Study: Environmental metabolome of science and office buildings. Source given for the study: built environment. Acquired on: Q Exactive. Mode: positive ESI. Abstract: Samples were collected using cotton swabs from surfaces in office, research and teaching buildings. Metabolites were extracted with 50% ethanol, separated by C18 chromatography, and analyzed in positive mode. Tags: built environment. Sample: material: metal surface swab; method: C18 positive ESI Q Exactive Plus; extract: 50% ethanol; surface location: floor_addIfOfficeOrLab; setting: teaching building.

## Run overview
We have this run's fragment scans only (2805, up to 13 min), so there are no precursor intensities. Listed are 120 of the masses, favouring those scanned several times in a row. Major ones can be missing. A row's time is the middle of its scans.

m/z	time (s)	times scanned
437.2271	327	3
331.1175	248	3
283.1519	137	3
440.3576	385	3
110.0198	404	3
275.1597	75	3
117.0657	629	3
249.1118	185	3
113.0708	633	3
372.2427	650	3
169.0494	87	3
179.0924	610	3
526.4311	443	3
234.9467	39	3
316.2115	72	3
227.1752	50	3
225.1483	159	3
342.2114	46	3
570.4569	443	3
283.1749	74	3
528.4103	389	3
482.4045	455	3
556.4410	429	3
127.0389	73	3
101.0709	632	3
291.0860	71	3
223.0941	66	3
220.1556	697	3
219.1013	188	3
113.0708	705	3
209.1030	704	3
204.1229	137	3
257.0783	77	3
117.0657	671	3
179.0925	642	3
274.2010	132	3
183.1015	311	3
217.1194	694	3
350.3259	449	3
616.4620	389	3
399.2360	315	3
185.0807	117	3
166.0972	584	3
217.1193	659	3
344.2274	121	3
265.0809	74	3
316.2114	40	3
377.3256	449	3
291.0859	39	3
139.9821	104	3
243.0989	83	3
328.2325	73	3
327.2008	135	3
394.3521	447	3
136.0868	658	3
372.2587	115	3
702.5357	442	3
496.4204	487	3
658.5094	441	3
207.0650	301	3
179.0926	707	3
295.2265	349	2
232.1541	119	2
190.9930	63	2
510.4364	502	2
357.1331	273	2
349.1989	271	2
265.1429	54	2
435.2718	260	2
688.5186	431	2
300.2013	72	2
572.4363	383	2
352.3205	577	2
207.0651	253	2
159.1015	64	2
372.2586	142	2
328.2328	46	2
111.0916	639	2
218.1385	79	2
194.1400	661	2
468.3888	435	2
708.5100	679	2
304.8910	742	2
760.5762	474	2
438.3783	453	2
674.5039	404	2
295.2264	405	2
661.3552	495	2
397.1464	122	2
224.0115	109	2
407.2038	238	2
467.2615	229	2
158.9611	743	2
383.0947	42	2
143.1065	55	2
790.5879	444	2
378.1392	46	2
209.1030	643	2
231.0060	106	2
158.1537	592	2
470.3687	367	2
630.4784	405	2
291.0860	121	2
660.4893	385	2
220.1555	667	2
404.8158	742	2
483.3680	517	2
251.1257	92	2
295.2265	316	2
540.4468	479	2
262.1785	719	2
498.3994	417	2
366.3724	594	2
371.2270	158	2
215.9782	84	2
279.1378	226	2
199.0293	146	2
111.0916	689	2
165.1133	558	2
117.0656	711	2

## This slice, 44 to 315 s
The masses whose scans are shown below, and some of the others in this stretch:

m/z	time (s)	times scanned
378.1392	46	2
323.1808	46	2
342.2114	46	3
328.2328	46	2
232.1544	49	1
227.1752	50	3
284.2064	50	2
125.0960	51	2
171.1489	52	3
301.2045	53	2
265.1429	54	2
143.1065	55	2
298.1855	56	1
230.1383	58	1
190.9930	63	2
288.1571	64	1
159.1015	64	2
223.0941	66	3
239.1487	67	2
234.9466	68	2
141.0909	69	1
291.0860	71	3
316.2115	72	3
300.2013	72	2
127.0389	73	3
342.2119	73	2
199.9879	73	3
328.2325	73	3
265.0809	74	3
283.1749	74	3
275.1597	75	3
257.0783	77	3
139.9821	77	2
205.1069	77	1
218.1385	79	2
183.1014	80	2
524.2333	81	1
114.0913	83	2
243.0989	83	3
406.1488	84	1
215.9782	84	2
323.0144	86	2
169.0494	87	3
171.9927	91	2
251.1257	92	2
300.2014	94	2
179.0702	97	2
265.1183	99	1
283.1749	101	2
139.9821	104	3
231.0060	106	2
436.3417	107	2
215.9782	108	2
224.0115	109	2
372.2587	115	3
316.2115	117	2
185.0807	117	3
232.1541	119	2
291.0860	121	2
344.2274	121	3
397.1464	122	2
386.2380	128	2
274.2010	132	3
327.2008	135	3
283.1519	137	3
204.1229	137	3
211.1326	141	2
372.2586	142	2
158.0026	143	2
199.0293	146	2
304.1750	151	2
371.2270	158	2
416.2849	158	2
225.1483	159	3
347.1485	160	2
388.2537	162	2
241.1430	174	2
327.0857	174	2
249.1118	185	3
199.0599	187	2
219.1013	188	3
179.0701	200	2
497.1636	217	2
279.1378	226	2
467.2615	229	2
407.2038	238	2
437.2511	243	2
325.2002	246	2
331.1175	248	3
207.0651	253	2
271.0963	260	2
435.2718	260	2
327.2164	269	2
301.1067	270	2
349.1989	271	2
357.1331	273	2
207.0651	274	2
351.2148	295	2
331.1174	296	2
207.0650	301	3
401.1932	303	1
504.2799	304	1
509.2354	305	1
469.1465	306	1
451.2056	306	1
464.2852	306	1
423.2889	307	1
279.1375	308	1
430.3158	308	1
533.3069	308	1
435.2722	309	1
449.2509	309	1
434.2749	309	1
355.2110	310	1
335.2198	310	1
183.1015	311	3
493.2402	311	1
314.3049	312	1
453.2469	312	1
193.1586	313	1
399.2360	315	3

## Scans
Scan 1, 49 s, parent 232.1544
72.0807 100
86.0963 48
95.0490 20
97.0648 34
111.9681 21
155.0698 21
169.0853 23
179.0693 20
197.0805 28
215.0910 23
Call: Fragments: 97.0648 C6H9O+, 86.0963 C5H12N+, 72.0807 C4H10N+. The ion is C11H22NO4+.

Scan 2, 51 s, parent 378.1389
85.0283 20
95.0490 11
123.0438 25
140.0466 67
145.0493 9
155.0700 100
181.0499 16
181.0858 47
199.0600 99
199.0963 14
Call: Assigned product ions: 199.0600 C9H11O5+, 181.0858 C10H13O3+, 181.0499 C9H9O4+, 155.0700 C8H11O3+, 123.0438 C7H7O2+, 85.0283 C4H5O2+. Glucosyringic acid, COc1cc(C(=O)O)cc(OC)c1OC1OC(CO)C(O)C(O)C1O or a close isomer (C15H20O10, [M+NH4]+).
Ranked candidates for C15H20O10 [M+NH4]+:
- Glucosyringic acid, COc1cc(C(=O)O)cc(OC)c1OC1OC(CO)C(O)C(O)C1O (0.35)
- Benzoic acid + 1O, 2MeO, O-Hex, COc1cc(C(=O)OC2OC(CO)C(O)C(O)C2O)cc(OC)c1O (0.18)
- other (0.47)

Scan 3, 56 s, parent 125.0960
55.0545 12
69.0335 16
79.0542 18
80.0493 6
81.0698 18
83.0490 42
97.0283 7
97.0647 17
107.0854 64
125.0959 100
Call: Assigned product ions: 107.0854 C8H11+, 83.0490 C5H7O+, 79.0542 C6H7+. The ion is C8H13O+. May be an in-source fragment.

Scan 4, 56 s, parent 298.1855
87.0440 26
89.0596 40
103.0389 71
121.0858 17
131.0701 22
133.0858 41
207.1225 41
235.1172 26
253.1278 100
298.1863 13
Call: Assigned ions: 253.1278 C10H21O7+, 103.0389 C4H7O3+. Ion C12H28NO7+, likely [M+NH4]+ of C12H24O7; structure open.
Ranked candidates for C12H24O7 [M+NH4]+:
- CCOC(=O)COCCOCCOCCOCCO (0.48)
- other (0.52)

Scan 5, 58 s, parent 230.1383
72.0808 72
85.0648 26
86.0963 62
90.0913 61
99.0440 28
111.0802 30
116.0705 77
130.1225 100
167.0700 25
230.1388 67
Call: Fragments: 111.0802 C7H11O+, 99.0440 C5H7O2+, 85.0648 C5H9O+. The ion is C11H20NO4+.

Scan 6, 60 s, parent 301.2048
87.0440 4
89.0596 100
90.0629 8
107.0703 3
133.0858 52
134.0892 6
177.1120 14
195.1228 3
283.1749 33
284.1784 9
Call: Tentatively Hexaethylene glycol, OCCOCCOCCOCCOCCOCCO (C12H26O7, [M+NH4]+). What was isolated is the M+1 isotope of that ion.

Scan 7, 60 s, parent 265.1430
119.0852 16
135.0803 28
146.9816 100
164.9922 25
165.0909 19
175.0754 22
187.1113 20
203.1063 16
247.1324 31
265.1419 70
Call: Mass differences fit H2O to 247.1324, C6H10O4 to 119.0852. Ion C15H21O4+, likely [M+H]+ of C15H20O4; structure open.

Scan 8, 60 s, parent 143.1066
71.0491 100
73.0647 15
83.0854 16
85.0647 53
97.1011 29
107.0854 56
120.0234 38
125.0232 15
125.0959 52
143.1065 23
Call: Peaks explained: 125.0959 C8H13O+, 107.0854 C8H11+, 85.0647 C5H9O+, 71.0491 C4H7O+. The ion is C8H15O2+.

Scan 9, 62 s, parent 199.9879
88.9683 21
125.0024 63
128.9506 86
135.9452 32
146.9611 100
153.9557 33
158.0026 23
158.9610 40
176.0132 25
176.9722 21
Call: Likely iron adduct ion: FeC5H8N2O3+.

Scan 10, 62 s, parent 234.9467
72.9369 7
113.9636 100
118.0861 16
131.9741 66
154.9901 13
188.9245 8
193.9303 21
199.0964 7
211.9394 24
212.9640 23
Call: Reads as inorganic or metal-containing ion. A better scan would help confirm this.

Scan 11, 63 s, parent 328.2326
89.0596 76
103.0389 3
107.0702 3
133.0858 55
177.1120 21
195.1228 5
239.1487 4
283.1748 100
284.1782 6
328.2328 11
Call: Mass differences fit C2H7N to 283.1748. Assigned ions: 283.1748 C12H27O7+, 133.0858 C6H13O3+, 89.0596 C4H9O2+. Tentatively CCOCCOCCOCCOCCOCCOCCO (C14H30O7, [M+NH4]+).
Ranked candidates for C14H30O7 [M+NH4]+:
- CCOCCOCCOCCOCCOCCOCCO (0.63)
- other (0.37)

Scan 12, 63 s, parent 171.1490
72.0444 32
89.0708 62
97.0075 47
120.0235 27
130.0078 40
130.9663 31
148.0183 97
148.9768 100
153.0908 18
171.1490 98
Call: Ion formula probably C9H19N2O+. A better scan would help confirm this. Much of the strong signal is not assigned to this ion.

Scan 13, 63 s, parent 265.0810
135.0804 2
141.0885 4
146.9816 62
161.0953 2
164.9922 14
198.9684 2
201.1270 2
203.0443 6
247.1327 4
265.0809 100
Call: Fragments: 164.9922 C2H7NaO5P+, 146.9816 C2H5NaO4P+. [M+Na]+ of C8H19O6P; a weak lead is 2-butoxyethyl 2-hydroxyethyl hydrogen phosphate, CCCCOCCOP(=O)(O)OCCO or something close to it.
Ranked candidates for C8H19O6P [M+Na]+:
- 2-butoxyethyl 2-hydroxyethyl hydrogen phosphate, CCCCOCCOP(=O)(O)OCCO (0.42)
- other (0.58)

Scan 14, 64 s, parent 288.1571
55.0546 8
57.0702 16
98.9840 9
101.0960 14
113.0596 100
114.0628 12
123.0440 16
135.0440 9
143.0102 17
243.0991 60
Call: Mass differences fit C2H7N to 243.0991. Fragments with one fitting formula: 123.0440 C7H7O2+, 113.0596 C6H9O2+, 101.0960 C6H13O+, 57.0702 C4H9+, 55.0546 C4H7+. Formula: undetermined. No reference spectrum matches.

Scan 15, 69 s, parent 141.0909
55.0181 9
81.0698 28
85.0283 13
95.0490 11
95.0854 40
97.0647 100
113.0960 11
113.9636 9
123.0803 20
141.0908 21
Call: Assigned product ions: 123.0803 C8H11O+, 97.0647 C6H9O+, 95.0854 C7H11+, 81.0698 C6H9+. The ion is C8H13O2+.

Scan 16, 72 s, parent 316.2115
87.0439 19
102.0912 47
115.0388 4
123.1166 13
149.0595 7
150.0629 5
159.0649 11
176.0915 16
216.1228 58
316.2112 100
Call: Assigned product ions: 216.1228 C10H18NO4+, 176.0915 C7H14NO4+, 159.0649 C7H11O4+, 123.1166 C9H15+, 102.0912 C5H12NO+, 87.0439 C4H7O2+. Ion C16H30NO5+, likely [M+H]+ of C16H29NO5; structure open.
Ranked candidates for C16H29NO5 [M+H]+:
- COC(=O)CCC(=O)OCCN1C(C)(C)CC(O)CC1(C)C (0.49)
- C=C(CC(=O)OC)OOCCN1C(C)(C)CC(O)CC1(C)C (0.06)
- COC(=O)CCC(=O)OCCN1C(C)(C)CCC(O)C1(C)C (0.03)
- other (0.42)

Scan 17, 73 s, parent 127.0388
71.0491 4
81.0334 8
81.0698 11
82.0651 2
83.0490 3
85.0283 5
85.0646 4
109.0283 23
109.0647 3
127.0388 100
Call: Fragments: 109.0283 C6H5O2+, 85.0283 C4H5O2+, 81.0334 C5H5O+. The ion is C6H7O3+.

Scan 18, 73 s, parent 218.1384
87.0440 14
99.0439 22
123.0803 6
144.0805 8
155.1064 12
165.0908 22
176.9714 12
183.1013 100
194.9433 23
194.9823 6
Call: Assigned ions: 183.1013 C10H15O3+, 165.0908 C10H13O2+, 99.0439 C5H7O2+. The ion is C10H20NO4+.

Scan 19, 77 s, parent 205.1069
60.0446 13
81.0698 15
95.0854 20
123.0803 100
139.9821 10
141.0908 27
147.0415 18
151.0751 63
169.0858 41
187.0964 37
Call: Assigned product ions: 151.0751 C9H11O2+, 123.0803 C8H11O+. Ion C9H17O5+, likely [M+H]+ of C9H16O5; structure open.

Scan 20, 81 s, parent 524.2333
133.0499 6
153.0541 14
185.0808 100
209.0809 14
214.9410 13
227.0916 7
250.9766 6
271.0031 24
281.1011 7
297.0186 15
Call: Assigned product ions: 281.1011 C14H17O6+, 227.0916 C11H15O5+, 209.0809 C11H13O4+, 185.0808 C9H13O4+, 153.0541 C8H9O3+, 133.0499 C5H9O4+. Ion C22H38NO13+, likely [M+NH4]+ of C22H34O13; structure open.

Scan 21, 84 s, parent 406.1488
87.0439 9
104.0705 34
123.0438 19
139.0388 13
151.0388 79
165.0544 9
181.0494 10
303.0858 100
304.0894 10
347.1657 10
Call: Peaks explained: 303.0858 C16H15O6+, 151.0388 C8H7O3+. Ion C20H24NO8+, likely [M+H]+ of C20H23NO8; structure open.
Ranked candidates for C20H23NO8 [M+H]+:
- O=C(O)CCCNCc1c(O)cc(O)c2c1OC(c1ccc(O)c(O)c1)C(O)C2 (in silico) (0.20)
- other (0.80)

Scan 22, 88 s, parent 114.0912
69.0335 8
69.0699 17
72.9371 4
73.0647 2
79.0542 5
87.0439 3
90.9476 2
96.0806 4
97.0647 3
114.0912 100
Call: Fragment formulas: 96.0806 C6H10N+, 79.0542 C6H7+, 69.0699 C5H9+, 69.0335 C4H5O+. The ion is C6H12NO+.

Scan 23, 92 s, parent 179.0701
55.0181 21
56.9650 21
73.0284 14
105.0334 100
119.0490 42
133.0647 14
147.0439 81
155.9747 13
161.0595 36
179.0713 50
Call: Ion C10H11O3+, likely [M+H]+ of C10H10O3; structure open.

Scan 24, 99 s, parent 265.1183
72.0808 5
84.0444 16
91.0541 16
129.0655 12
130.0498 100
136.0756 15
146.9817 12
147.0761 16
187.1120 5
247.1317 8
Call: Fragment formulas: 130.0498 C5H8NO3+, 84.0444 C4H6NO+. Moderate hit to Phenylacetylglutamine, NC(=O)CCC(NC(=O)Cc1ccccc1)C(=O)O; C13H16N2O4 as [M+H]+. The formula is firmer than the structure.

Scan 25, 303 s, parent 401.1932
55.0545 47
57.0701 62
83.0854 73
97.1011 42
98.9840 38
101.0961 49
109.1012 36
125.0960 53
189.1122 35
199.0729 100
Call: Ion formula probably C21H30NaO6+. This ion alone may not settle the call.

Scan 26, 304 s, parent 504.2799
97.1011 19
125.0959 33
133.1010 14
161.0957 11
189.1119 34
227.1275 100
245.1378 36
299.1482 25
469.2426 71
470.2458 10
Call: Mass differences fit H2O + NH3 to 469.2426. Peaks explained: 469.2426 C24H37O9+, 227.1275 C12H19O4+. Ion formula probably C24H42NO10+.

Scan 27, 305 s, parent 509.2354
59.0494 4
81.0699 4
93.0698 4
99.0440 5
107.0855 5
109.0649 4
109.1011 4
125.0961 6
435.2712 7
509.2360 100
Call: Fragments with one fitting formula: 125.0961 C8H13O+, 109.1011 C8H13+, 107.0855 C8H11+, 99.0440 C5H7O2+, 59.0494 C3H7O+. Formula: undetermined. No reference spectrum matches.

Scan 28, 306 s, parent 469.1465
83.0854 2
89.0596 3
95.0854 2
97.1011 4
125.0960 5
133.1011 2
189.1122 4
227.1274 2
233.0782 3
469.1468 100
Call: Peaks explained: 125.0960 C8H13O+, 97.1011 C7H13+. Ion C23H26NaO9+, likely [M+Na]+ of C23H26O9; structure open.

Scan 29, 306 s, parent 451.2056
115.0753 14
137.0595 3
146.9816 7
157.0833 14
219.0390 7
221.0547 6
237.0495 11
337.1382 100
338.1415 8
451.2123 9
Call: Ion formula probably C18H37NaO9P+. A better scan would help confirm this.

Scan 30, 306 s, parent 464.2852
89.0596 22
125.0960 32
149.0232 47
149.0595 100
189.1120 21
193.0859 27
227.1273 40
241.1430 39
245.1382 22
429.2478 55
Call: Mass differences fit H2O + NH3 to 429.2478. Assigned product ions: 429.2478 C22H37O8+, 149.0595 C9H9O2+, 149.0232 C8H5O3+. Ion formula probably C22H42NO9+.

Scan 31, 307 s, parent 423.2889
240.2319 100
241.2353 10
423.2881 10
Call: Likely CCCCCCCCCCCC(=O)NCCC[N+](C)(C)CC(O)CS(=O)(=O)[O-] or a close isomer (C20H42N2O5S, [M+H]+). Likely class: Fatty Acyls.

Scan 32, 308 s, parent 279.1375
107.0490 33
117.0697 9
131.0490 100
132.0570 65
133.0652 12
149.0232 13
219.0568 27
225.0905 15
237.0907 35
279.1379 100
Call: Mass differences fit C3H6 to 237.0907. Fragments: 237.0907 C16H13O2+, 131.0490 C9H7O+. Ion formula probably C19H19O2+.

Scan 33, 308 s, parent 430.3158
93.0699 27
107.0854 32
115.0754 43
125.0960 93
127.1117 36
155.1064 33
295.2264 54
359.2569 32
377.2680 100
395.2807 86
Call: Assigned ions: 377.2680 C23H37O4+, 125.0960 C8H13O+. Ion C23H44NO6+, likely [M+NH4]+ of C23H40O6; structure open.

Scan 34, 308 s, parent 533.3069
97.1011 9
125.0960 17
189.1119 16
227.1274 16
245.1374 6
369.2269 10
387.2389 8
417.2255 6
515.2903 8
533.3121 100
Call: Fragments with one fitting formula: 125.0960 C8H13O+, 97.1011 C7H13+. Formula: undetermined. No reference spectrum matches.

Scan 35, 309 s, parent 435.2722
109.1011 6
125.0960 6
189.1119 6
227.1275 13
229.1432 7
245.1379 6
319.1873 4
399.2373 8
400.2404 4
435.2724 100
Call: Elutes with scan 33, and the two masses fit one molecule, C23H40O6, as [M+NH4]+ there and [M+Na]+ here. The ion is then C23H40NaO6+.

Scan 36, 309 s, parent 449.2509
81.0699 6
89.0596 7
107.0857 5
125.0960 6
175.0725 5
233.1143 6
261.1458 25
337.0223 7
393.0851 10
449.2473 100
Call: Fragments with one fitting formula: 125.0960 C8H13O+, 107.0857 C8H11+, 89.0596 C4H9O2+, 81.0699 C6H9+. Possible markers: 89.0596 (polyethylene glycol unit). Formula: undetermined. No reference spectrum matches.

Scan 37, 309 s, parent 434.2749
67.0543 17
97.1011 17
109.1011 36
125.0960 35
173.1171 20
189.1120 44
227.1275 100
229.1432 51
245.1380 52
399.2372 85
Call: Mass differences fit H2O + NH3 to 399.2372. Fragments: 399.2372 C21H35O7+, 245.1380 C12H21O5+, 229.1432 C12H21O4+, 227.1275 C12H19O4+. Ion C21H40NO8+, likely [M+NH4]+ of C21H36O8; structure open.

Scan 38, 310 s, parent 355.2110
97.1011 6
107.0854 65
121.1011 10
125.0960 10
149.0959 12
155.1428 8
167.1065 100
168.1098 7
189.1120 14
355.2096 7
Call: Fragment formulas: 189.1120 C9H17O4+, 167.1065 C10H15O2+, 107.0854 C8H11+. Ion C19H31O6+, likely [M+H]+ of C19H30O6; structure open.

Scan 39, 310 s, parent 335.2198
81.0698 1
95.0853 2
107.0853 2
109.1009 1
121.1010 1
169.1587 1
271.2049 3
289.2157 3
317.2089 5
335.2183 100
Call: Mass differences fit H2O to 317.2089, CH2O2 + H2O to 271.2049. Ion formula probably C18H32NaO4+. A better scan would help confirm this.

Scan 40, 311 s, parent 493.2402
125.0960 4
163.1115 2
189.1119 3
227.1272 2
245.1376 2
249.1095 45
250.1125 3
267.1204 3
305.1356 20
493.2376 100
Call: Fragment formulas: 305.1356 C15H22NaO5+, 267.1204 C12H20NaO5+, 249.1095 C12H18NaO4+, 245.1376 C12H21O5+, 189.1119 C9H17O4+, 125.0960 C8H13O+. Ion C24H38NaO9+, likely [M+Na]+ of C24H38O9; structure open.

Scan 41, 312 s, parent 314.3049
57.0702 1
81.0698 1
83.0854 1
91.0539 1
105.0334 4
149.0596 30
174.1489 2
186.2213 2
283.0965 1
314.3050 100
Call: Assigned product ions: 186.2213 C12H28N+, 174.1489 C9H20NO2+. Ion C19H40NO2+, likely [M]+ of C19H40NO2; structure open.

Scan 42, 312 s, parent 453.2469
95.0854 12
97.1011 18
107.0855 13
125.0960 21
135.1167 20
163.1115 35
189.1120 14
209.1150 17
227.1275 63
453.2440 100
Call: Possibly a dimer of the ion at 227.1275. Fragments with one fitting formula: 163.1115 C11H15O+, 135.1167 C10H15+, 125.0960 C8H13O+, 107.0855 C8H11+, 97.1011 C7H13+. Formula: undetermined. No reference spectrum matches.

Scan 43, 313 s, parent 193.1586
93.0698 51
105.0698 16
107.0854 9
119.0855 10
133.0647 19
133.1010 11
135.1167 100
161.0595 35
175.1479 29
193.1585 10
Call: Mass differences fit H2O to 175.1479. Peaks explained: 135.1167 C10H15+, 93.0698 C7H9+. Ion C13H21O+, likely [M+H]+ of C13H20O; structure open.
Ranked candidates for C13H20O [M+H]+:
- Ionone, CC(=O)C=CC1C(C)=CCCC1(C)C (0.05)
- 1-(3-methyl-6-prop-1-en-2-ylcyclohex-2-en-1-yl)propan-2-one, C=C(C)C1CCC(C)=CC1CC(C)=O (0.05)
- pseudoionone, CC(=O)C=CC=C(C)CCC=C(C)C (0.04)
- other (0.86)

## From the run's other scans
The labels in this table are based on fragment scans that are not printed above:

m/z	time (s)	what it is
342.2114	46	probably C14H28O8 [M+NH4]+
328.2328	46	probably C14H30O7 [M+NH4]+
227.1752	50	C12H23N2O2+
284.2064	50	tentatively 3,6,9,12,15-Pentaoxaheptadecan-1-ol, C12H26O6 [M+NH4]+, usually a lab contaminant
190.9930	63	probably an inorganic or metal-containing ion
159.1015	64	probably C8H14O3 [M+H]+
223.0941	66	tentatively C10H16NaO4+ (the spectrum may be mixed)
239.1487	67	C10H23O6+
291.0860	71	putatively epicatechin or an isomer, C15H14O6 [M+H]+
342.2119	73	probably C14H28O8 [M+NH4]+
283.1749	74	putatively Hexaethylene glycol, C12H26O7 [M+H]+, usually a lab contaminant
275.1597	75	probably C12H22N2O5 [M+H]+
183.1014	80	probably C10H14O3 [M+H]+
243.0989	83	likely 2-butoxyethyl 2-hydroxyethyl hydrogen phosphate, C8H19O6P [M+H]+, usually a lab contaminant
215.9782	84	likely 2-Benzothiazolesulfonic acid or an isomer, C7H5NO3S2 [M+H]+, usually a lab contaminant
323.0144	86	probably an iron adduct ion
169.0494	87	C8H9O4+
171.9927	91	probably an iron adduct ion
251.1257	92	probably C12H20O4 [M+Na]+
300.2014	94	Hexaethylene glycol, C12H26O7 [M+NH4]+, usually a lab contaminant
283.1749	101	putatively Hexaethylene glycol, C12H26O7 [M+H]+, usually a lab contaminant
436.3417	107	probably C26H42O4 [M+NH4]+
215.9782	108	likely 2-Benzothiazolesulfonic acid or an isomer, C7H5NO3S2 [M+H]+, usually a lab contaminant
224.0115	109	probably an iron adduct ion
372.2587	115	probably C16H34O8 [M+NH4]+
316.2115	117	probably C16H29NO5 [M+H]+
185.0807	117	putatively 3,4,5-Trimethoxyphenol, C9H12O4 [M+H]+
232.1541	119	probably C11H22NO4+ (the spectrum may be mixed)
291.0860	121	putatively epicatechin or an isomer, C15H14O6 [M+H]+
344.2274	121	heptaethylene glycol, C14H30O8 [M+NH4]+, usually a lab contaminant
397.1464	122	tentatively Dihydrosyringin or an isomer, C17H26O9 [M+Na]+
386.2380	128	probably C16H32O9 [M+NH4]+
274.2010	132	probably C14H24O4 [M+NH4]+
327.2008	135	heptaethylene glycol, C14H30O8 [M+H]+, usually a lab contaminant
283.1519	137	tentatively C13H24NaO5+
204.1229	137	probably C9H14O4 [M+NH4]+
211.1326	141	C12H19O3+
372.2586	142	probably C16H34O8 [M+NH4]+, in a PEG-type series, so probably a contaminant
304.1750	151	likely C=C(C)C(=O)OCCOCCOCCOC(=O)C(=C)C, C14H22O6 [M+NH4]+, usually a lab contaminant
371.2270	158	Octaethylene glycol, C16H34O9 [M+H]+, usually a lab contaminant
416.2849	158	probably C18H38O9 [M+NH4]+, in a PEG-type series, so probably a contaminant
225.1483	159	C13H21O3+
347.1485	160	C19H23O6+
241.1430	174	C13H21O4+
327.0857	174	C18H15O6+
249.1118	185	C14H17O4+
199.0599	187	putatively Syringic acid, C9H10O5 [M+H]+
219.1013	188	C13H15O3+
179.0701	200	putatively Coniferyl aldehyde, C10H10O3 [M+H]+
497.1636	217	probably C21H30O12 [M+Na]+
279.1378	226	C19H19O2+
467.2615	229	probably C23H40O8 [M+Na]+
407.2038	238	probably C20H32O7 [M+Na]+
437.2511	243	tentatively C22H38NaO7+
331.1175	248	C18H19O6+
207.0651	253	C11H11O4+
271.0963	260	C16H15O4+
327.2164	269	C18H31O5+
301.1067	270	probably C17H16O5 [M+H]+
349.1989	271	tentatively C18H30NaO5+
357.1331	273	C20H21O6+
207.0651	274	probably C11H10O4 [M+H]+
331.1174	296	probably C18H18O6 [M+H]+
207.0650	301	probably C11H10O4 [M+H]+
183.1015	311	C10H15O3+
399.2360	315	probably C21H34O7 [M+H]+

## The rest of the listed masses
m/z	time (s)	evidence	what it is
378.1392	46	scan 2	Glucosyringic acid or an isomer, C15H20O10 [M+NH4]+
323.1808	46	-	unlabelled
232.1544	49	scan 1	C11H22NO4+
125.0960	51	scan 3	C8H13O+
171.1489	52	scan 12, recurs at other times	tentatively C9H19N2O+ (the spectrum may be mixed) (perhaps background, or a peak's tail)
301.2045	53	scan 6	perhaps an isotope peak of C12H30NO7+
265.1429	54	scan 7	probably C15H20O4 [M+H]+
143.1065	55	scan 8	C8H15O2+
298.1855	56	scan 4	probably C12H24O7 [M+NH4]+
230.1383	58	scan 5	C11H20NO4+
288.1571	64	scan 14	unlabelled
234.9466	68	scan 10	probably an inorganic or metal-containing ion
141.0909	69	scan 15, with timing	probably [M+H-H2O]+ of the molecule that gives 159.1015 (C8H14O3)
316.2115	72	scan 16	probably C16H29NO5 [M+H]+
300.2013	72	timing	probably [M+NH4]+ of the molecule that gives 283.1749 (putatively Hexaethylene glycol), usually a lab contaminant
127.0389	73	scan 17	C6H7O3+
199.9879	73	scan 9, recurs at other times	probably an iron adduct ion (perhaps background, or a peak's tail)
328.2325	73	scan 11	tentatively CCOCCOCCOCCOCCOCCOCCO, C14H30O7 [M+NH4]+, usually a lab contaminant
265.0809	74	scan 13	tentatively 2-butoxyethyl 2-hydroxyethyl hydrogen phosphate or an isomer, C8H19O6P [M+Na]+, usually a lab contaminant
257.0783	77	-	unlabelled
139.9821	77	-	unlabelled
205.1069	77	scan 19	probably C9H16O5 [M+H]+
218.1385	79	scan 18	C10H20NO4+
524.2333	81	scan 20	probably C22H34O13 [M+NH4]+
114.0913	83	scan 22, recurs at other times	C6H12NO+ (perhaps background, or a peak's tail)
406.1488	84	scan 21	probably C20H23NO8 [M+H]+
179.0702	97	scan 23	probably C10H10O3 [M+H]+
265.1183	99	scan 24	tentatively Phenylacetylglutamine or an isomer, C13H16N2O4 [M+H]+
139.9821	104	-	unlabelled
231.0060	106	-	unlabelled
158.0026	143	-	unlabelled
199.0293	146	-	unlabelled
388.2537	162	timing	probably [M+NH4]+ of the molecule that gives 371.2270 (Octaethylene glycol), usually a lab contaminant
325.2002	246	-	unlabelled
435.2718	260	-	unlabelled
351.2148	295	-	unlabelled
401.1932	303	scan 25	tentatively C21H30NaO6+
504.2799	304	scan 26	tentatively C24H42NO10+
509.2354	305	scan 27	unlabelled
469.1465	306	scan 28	probably C23H26O9 [M+Na]+
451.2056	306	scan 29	tentatively C18H37NaO9P+
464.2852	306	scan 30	tentatively C22H42NO9+
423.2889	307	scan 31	likely CCCCCCCCCCCC(=O)NCCC[N+](C)(C)CC(O)CS(=O)(=O)[O-] or an isomer, C20H42N2O5S [M+H]+, usually a lab contaminant
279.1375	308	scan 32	tentatively C19H19O2+
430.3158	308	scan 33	probably C23H40O6 [M+NH4]+
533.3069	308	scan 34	unlabelled
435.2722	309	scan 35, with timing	probably [M+Na]+ of the molecule that gives 430.3158 (C23H40O6)
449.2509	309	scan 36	unlabelled
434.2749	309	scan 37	probably C21H36O8 [M+NH4]+
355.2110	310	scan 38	probably C19H30O6 [M+H]+
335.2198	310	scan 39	tentatively C18H32NaO4+
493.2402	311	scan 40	probably C24H38O9 [M+Na]+
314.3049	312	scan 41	probably C19H40NO2 [M]+
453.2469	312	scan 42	unlabelled
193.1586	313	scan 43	probably C13H20O [M+H]+

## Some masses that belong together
- At 64 s, 2 masses probably come from one molecule, C8H14O3: 159.1015 [M+H]+ and 141.0909 [M+H-H2O]+.
- At 74 s, 2 masses probably come from one molecule, putatively Hexaethylene glycol (C12H26O7), usually a lab contaminant: 283.1749 [M+H]+ and 300.2013 [M+NH4]+.
- At 158 s, 2 masses probably come from one molecule, Octaethylene glycol (C16H34O9), usually a lab contaminant: 371.2270 [M+H]+ and 388.2537 [M+NH4]+.
- At 308 s, 2 masses probably come from one molecule, C23H40O6: 430.3158 [M+NH4]+ and 435.2722 [M+Na]+.